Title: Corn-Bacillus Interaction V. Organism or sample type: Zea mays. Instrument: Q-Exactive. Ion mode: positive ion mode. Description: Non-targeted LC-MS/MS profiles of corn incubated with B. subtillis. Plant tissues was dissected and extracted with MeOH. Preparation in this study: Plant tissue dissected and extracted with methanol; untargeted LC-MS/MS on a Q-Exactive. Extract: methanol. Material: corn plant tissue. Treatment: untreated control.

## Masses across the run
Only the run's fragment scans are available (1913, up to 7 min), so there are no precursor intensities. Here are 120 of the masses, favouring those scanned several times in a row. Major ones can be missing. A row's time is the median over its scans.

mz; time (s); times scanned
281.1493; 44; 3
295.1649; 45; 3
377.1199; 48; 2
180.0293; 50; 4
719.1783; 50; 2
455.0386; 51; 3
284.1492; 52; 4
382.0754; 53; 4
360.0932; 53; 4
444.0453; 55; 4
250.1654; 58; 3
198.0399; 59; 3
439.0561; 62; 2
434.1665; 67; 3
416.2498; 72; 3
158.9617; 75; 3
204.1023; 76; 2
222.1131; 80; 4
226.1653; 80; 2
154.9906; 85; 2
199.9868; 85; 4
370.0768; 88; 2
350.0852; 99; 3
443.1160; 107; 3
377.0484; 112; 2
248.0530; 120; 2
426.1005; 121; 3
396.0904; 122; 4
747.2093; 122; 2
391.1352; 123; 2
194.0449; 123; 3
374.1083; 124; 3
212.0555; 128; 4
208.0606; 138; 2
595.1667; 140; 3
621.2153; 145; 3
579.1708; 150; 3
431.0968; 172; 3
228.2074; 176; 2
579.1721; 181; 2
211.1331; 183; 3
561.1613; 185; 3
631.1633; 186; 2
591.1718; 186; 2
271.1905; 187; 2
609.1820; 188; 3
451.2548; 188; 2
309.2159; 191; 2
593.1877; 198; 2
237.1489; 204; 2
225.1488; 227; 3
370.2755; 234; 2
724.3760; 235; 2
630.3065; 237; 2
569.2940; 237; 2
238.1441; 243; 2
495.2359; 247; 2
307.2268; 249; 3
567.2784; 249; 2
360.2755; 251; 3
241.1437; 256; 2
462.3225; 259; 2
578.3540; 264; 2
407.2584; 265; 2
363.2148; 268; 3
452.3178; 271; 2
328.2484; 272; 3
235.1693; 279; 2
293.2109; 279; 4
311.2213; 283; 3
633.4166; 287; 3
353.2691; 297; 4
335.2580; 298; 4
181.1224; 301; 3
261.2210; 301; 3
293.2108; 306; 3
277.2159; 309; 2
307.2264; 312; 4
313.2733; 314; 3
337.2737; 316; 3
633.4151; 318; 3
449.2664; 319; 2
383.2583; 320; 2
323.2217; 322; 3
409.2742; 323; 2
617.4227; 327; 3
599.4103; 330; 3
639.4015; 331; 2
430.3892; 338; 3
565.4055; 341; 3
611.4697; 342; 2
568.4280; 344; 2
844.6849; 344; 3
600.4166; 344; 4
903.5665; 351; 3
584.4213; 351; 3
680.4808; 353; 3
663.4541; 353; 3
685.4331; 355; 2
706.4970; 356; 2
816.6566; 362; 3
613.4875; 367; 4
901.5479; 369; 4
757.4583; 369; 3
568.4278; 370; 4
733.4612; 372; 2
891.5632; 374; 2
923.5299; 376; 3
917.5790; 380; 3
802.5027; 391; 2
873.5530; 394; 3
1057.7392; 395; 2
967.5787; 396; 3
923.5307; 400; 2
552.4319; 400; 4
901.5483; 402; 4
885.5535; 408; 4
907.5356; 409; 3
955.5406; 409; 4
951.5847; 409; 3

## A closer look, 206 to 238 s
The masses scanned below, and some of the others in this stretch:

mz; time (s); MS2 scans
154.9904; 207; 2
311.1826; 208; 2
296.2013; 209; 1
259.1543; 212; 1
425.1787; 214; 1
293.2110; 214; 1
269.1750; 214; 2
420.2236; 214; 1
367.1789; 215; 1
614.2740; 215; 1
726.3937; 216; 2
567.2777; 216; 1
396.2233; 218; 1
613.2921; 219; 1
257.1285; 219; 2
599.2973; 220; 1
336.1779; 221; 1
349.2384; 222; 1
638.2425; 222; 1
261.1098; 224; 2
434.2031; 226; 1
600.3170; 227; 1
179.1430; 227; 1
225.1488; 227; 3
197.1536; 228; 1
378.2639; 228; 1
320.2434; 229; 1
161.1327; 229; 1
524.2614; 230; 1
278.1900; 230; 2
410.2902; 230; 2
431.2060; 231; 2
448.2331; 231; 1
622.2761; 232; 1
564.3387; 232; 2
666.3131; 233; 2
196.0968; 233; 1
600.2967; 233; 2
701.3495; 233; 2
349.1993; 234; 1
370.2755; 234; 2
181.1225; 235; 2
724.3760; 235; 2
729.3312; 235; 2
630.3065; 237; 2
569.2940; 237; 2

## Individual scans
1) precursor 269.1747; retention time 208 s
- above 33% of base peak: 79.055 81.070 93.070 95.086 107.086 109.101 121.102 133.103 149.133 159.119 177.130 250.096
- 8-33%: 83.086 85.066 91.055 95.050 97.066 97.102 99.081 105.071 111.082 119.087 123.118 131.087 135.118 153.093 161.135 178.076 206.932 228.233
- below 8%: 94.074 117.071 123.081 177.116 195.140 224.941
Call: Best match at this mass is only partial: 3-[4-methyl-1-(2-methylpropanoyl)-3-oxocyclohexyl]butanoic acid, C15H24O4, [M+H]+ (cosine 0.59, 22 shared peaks). Formula candidates: C15H25O4+ 0.49. Precursor loses C6H10O4 to 123.118. By mass alone: 149.133 C11H17+, 123.118 C9H15+, 123.081 C8H11O+, 109.101 C8H13+, 107.086 C8H11+, 105.071 C8H9+, 99.081 C6H11O+, 97.102 C7H13+, 97.066 C6H9O+, 95.086 C7H11+, 95.050 C6H7O+, 93.070 C7H9+, 91.055 C7H7+, 85.066 C5H9O+, 83.086 C6H11+, 81.070 C6H9+, 79.055 C6H7+. Possible markers: 91.055 (benzyl or tropylium).

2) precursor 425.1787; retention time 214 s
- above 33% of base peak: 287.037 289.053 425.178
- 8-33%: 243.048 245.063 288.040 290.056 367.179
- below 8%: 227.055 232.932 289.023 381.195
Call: C19H30NaO9+; most likely C19H30O9 as [M+Na]+. No structure assigned. Confidence 0.96.
Peak assignments: m/z 425.178 C19H30NaO9+ (precursor); m/z 289.053 C9H14NaO9+ (loss of C10H16); m/z 287.037 C9H12NaO9+ (loss of C10H18); m/z 245.063 C8H14NaO7+ (loss of C11H16O2); m/z 243.048 C8H12NaO7+ (loss of C11H18O2)
Possible structures for C19H30O9 [M+Na]+ (probability): 0.49 C=CC(C)(CCC=C(C)C)OC1OC(COC(=O)CC(=O)O)C(O)C(O)C1O; 0.18 CC(C)=CCCC(C)=CCOC1OC(COC(=O)CC(=O)O)C(O)C(O)C1O; 0.33 other

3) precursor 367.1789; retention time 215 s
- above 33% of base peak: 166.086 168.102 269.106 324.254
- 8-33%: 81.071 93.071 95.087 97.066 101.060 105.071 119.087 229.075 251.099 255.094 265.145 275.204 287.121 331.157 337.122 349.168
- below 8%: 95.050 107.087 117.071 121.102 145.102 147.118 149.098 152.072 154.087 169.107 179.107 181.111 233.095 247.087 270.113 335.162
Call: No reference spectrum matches. Formula: undetermined. Precursor loses H2O to 349.168, 2 H2O to 331.157. By mass alone: 145.102 C11H13+, 101.060 C5H9O2+, 97.066 C6H9O+, 93.071 C7H9+, 81.071 C6H9+.

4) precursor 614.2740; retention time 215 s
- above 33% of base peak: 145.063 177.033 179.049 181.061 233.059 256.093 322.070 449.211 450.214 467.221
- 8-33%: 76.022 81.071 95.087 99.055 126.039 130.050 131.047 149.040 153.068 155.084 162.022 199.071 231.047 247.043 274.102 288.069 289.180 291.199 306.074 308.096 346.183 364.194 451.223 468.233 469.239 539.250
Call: Tentative composition C28H44N3O10S+. A better scan would help confirm this. Confidence 0.75.
Peak assignments: m/z 467.221 C23H35N2O6S+ (loss of C5H9NO4); m/z 451.223 C26H31N2O5+; m/z 449.211 C23H33N2O5S+ (loss of C5H11NO5); m/z 364.194 C20H30NO3S+; m/z 308.096 C15H18NO4S+; m/z 291.199 C15H31O3S+; m/z 289.180 C18H25O3+; m/z 256.093 C10H14N3O5+; m/z 247.043 C13H11O3S+; m/z 199.071 C8H11N2O4+; m/z 181.061 C8H9N2O3+; m/z 162.022 C5H8NO3S+; m/z 145.063 C8H7N3+•; m/z 130.050 C5H8NO3+; m/z 99.055 C4H7N2O+; m/z 81.071 C6H9+; m/z 76.022 C2H6NS+

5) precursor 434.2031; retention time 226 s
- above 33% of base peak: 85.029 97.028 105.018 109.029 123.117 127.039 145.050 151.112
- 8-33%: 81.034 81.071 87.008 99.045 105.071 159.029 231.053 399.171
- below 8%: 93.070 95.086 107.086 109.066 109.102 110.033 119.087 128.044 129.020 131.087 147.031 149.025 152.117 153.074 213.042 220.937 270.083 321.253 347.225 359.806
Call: C19H32NO10+; most likely C19H28O10 as [M+NH4]+. No structure assigned. Confidence 0.99.
Peak assignments: m/z 231.053 C12H9NO4+•; m/z 159.029 C6H7O5+; m/z 151.112 C10H15O+; m/z 145.050 C6H9O4+; m/z 127.039 C6H7O3+; m/z 123.117 C9H15+; m/z 119.087 C9H11+; m/z 109.066 C7H9O+; m/z 109.029 C6H5O2+; m/z 107.086 C8H11+; m/z 105.071 C8H9+; m/z 105.018 C3H5O4+; m/z 97.028 C5H5O2+; m/z 95.086 C7H11+; m/z 93.070 C7H9+; m/z 87.008 C3H3O3+; m/z 85.029 C4H5O2+; m/z 81.071 C6H9+; m/z 81.034 C5H5O+

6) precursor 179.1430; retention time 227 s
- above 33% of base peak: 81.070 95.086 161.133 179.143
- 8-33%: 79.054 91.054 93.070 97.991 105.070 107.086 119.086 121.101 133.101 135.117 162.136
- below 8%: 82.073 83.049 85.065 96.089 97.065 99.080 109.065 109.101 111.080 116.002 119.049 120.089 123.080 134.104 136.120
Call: Ion formula C12H19O+; adduct and structure open. Confidence 1.00.
Peak assignments: m/z 179.143 C12H19O+ (precursor); m/z 161.133 C12H17+ (loss of H2O); m/z 135.117 C10H15+ (loss of C2H4O); m/z 133.101 C10H13+ (loss of C2H6O); m/z 123.080 C8H11O+ (loss of C4H8); m/z 119.086 C9H11+ (loss of C3H8O); m/z 107.086 C8H11+ (loss of C4H8O); m/z 105.070 C8H9+ (loss of C4H10O); m/z 99.080 C6H11O+ (loss of C6H8); m/z 97.065 C6H9O+ (loss of C6H10); m/z 95.086 C7H11+ (loss of C5H8O); m/z 93.070 C7H9+ (loss of C5H10O); m/z 91.054 C7H7+ (loss of C5H12O); m/z 83.049 C5H7O+ (loss of C7H12); m/z 81.070 C6H9+ (loss of C6H10O); m/z 79.054 C6H7+ (loss of C6H12O)

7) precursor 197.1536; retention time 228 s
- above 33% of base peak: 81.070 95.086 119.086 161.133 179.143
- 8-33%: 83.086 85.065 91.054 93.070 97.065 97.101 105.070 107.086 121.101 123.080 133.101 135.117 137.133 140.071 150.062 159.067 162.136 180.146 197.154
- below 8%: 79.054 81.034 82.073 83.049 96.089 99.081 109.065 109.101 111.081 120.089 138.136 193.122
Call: Level 3: related to the [M+H-H2O]+ ion of 3-hydroxylauric acid, CCCCCCCCCC(O)CC(=O)O, with -H2 (-2.0157 Da). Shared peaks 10, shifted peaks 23. That gives C12H21O2+. The formula is firmer than the structure.
Peak assignments: m/z 197.154 C12H21O2+ (precursor); m/z 179.143 C12H19O+ (loss of H2O); m/z 161.133 C12H17+ (loss of 2 H2O); m/z 137.133 C10H17+ (loss of C2H4O2); m/z 135.117 C10H15+ (loss of C2H6O2); m/z 133.101 C10H13+; m/z 123.080 C8H11O+ (loss of C4H10O); m/z 119.086 C9H11+; m/z 111.081 C7H11O+ (loss of C5H10O); m/z 109.101 C8H13+ (loss of C4H8O2); m/z 109.065 C7H9O+ (loss of C5H12O); m/z 107.086 C8H11+ (loss of C4H10O2); m/z 105.070 C8H9+; m/z 99.081 C6H11O+ (loss of C6H10O); m/z 97.101 C7H13+ (loss of C5H8O2); m/z 97.065 C6H9O+ (loss of C6H12O); m/z 95.086 C7H11+ (loss of C5H10O2); m/z 93.070 C7H9+ (loss of C5H12O2); m/z 91.054 C7H7+; m/z 85.065 C5H9O+ (loss of C7H12O); m/z 83.086 C6H11+ (loss of C6H10O2); m/z 83.049 C5H7O+ (loss of C7H14O); m/z 81.070 C6H9+ (loss of C6H12O2); m/z 81.034 C5H5O+ (loss of C7H16O); m/z 79.054 C6H7+ (loss of C6H14O2)

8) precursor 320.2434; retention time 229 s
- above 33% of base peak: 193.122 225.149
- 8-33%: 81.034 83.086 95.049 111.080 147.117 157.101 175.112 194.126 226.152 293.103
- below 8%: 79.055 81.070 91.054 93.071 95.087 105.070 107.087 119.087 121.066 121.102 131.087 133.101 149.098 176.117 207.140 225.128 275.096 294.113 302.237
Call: Tentative composition C16H34NO5+. This spectrum alone may not be enough to confirm it. Much of the strong signal is not assigned to this ion.

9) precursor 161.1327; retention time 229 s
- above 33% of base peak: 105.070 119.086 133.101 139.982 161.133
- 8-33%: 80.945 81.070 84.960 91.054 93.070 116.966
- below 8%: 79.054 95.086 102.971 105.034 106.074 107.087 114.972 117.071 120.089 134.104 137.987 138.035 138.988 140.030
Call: Ion formula C12H17+; adduct and structure open. Confidence 0.93.
Peak assignments: m/z 161.133 C12H17+ (precursor); m/z 133.101 C10H13+ (loss of C2H4); m/z 119.086 C9H11+ (loss of C3H6); m/z 105.070 C8H9+ (loss of C4H8); m/z 95.086 C7H11+ (loss of C5H6); m/z 93.070 C7H9+ (loss of C5H8); m/z 91.054 C7H7+ (loss of C5H10); m/z 81.070 C6H9+ (loss of C6H8); m/z 79.054 C6H7+ (loss of C6H10)

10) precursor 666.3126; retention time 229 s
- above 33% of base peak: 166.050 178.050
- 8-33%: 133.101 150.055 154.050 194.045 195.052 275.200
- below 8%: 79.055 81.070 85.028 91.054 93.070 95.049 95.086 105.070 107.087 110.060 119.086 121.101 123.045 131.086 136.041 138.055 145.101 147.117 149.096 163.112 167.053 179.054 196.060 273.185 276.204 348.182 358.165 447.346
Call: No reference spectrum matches. Formula candidates: C33H48NO13+ 0.36. By mass alone: 145.101 C11H13+, 133.101 C10H13+, 119.086 C9H11+, 105.070 C8H9+, 81.070 C6H9+.

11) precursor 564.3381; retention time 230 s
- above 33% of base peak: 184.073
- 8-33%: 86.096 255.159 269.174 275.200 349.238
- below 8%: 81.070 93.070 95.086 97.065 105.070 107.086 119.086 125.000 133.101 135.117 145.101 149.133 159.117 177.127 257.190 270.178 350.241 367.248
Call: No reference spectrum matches. Formula: undetermined. By mass alone: 159.117 C12H15+, 135.117 C10H15+, 133.101 C10H13+, 107.086 C8H11+, 93.070 C7H9+, 86.096 C5H12N+, 81.070 C6H9+.

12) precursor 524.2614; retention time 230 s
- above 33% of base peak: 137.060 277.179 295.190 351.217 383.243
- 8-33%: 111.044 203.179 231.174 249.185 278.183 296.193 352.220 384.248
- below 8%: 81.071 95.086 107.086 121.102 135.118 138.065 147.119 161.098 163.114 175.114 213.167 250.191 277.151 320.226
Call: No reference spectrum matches. Formula: undetermined. Precursor loses C2H8NO4P to 383.243. By mass alone: 81.071 C6H9+.

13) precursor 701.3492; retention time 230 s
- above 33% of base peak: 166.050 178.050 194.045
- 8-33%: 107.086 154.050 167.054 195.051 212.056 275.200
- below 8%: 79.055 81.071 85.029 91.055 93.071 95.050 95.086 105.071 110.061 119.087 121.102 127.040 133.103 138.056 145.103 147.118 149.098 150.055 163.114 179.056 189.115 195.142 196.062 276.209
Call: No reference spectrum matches. Formula candidates: C40H47F2N4O5+ 0.46. By mass alone: 107.086 C8H11+.

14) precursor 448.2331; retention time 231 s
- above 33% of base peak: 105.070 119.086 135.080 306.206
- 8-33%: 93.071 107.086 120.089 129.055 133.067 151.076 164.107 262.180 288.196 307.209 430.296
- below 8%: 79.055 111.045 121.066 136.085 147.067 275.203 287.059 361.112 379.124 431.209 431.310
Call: Tentative composition C24H34NO7+. Confidence 0.77.
Peak assignments: m/z 431.209 C24H31O7+ (loss of NH3); m/z 306.206 C18H28NO3+ (loss of C6H6O4); m/z 288.196 C18H26NO2+ (loss of C6H8O5); m/z 262.180 C16H24NO2+ (loss of C8H10O5); m/z 164.107 C10H14NO+; m/z 151.076 C9H11O2+; m/z 135.080 C9H11O+; m/z 129.055 C6H9O3+; m/z 119.086 C9H11+; m/z 107.086 C8H11+; m/z 105.070 C8H9+; m/z 93.071 C7H9+

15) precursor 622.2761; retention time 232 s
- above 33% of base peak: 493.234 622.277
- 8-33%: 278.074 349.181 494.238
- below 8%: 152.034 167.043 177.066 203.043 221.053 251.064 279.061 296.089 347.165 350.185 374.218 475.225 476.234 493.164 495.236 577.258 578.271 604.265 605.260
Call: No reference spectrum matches. Formula candidates: C33H40N3O9+ 0.12. Precursor loses C5H7NO3 to 493.234.

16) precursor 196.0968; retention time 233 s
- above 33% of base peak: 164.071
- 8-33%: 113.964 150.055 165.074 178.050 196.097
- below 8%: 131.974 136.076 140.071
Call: C10H14NO3+; most likely C10H13NO3 as [M+H]+. No structure assigned. Confidence 0.97. Likely class: Benzene and substituted derivatives.
Peak assignments: m/z 196.097 C10H14NO3+ (precursor); m/z 164.071 C9H10NO2+ (loss of CH4O); m/z 150.055 C8H8NO2+ (loss of C2H6O); m/z 140.071 C7H10NO2+ (loss of C3H4O); m/z 136.076 C8H10NO+ (loss of C2H4O2)

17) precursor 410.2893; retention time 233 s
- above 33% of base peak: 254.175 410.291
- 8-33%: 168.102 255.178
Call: Tentative composition C23H40NO5+. A better scan would help confirm this. Confidence 0.71.
Peak assignments: m/z 410.291 C23H40NO5+ (precursor); m/z 254.175 C14H24NO3+ (loss of C9H16O2); m/z 168.102 C9H14NO2+

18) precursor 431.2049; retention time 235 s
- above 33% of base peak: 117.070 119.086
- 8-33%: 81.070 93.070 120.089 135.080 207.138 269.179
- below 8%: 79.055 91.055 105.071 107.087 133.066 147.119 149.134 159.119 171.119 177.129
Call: Tentative composition C24H31O7+. Confidence 0.63.
Peak assignments: m/z 207.138 C13H19O2+; m/z 135.080 C9H11O+; m/z 119.086 C9H11+; m/z 117.070 C9H9+; m/z 105.071 C8H9+; m/z 93.070 C7H9+; m/z 91.055 C7H7+; m/z 81.070 C6H9+; m/z 79.055 C6H7+

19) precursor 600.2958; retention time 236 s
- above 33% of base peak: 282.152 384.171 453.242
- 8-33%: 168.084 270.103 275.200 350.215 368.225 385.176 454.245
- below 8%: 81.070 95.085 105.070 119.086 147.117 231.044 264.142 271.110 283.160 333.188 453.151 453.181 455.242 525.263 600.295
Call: Tentative composition C28H46N3O9S+. This ion alone may not settle the call. Confidence 0.62.
Peak assignments: m/z 600.295 C28H46N3O9S+ (precursor); m/z 525.263 C26H41N2O7S+ (loss of C2H5NO2); m/z 453.242 C23H37N2O5S+ (loss of C5H9NO4); m/z 384.171 C18H28N2O5S+•; m/z 368.225 C20H34NO3S+; m/z 350.215 C20H32NO2S+; m/z 282.152 C15H24NO2S+; m/z 275.200 C18H27O2+; m/z 271.110 C12H19N2O3S+; m/z 270.103 C18H12N3+; m/z 264.142 C15H22NOS+; m/z 168.084 C9H14NS+; m/z 147.117 C11H15+; m/z 95.085 C7H11+; m/z 81.070 C6H9+

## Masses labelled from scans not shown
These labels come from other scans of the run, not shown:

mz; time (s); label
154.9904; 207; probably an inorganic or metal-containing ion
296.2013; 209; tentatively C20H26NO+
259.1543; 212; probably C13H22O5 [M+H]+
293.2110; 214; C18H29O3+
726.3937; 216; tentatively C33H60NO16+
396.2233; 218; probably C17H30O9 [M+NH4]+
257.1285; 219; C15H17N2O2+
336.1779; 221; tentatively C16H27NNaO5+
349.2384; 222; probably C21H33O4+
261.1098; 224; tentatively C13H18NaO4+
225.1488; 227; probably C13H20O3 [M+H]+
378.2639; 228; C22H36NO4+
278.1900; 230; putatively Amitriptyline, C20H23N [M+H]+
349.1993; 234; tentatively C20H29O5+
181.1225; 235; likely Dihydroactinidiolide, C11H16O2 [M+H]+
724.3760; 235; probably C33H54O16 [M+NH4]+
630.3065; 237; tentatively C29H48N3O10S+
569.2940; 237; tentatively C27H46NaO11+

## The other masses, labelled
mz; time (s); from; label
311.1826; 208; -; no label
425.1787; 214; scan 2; probably C19H30O9 [M+Na]+
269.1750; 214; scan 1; no label
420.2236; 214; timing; probably [M+NH4]+ of the molecule that gives 425.1787 (C19H30O9)
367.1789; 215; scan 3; no label
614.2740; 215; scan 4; tentatively C28H44N3O10S+
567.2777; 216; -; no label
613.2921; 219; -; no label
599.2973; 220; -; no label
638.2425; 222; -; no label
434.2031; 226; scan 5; probably C19H28O10 [M+NH4]+
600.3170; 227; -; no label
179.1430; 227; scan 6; C12H19O+
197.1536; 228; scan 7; C12H21O2+
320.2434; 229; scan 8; tentatively C16H34NO5+ (the spectrum may be mixed)
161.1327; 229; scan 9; C12H17+
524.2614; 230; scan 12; no label
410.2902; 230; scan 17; tentatively C23H40NO5+
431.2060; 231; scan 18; tentatively C24H31O7+
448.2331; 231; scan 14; tentatively C24H34NO7+
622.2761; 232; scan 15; no label
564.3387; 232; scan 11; no label
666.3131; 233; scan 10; no label
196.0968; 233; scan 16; probably C10H13NO3 [M+H]+
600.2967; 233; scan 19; tentatively C28H46N3O9S+
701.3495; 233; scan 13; no label
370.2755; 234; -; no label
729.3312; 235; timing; probably [M+Na]+ of the molecule that gives 724.3760 (C33H54O16)

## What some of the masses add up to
- At 214 s, 2 masses probably come from one molecule, C19H30O9: 425.1787 [M+Na]+ and 420.2236 [M+NH4]+.
- At 235 s, 2 masses probably come from one molecule, C33H54O16: 724.3760 [M+NH4]+ and 729.3312 [M+Na]+.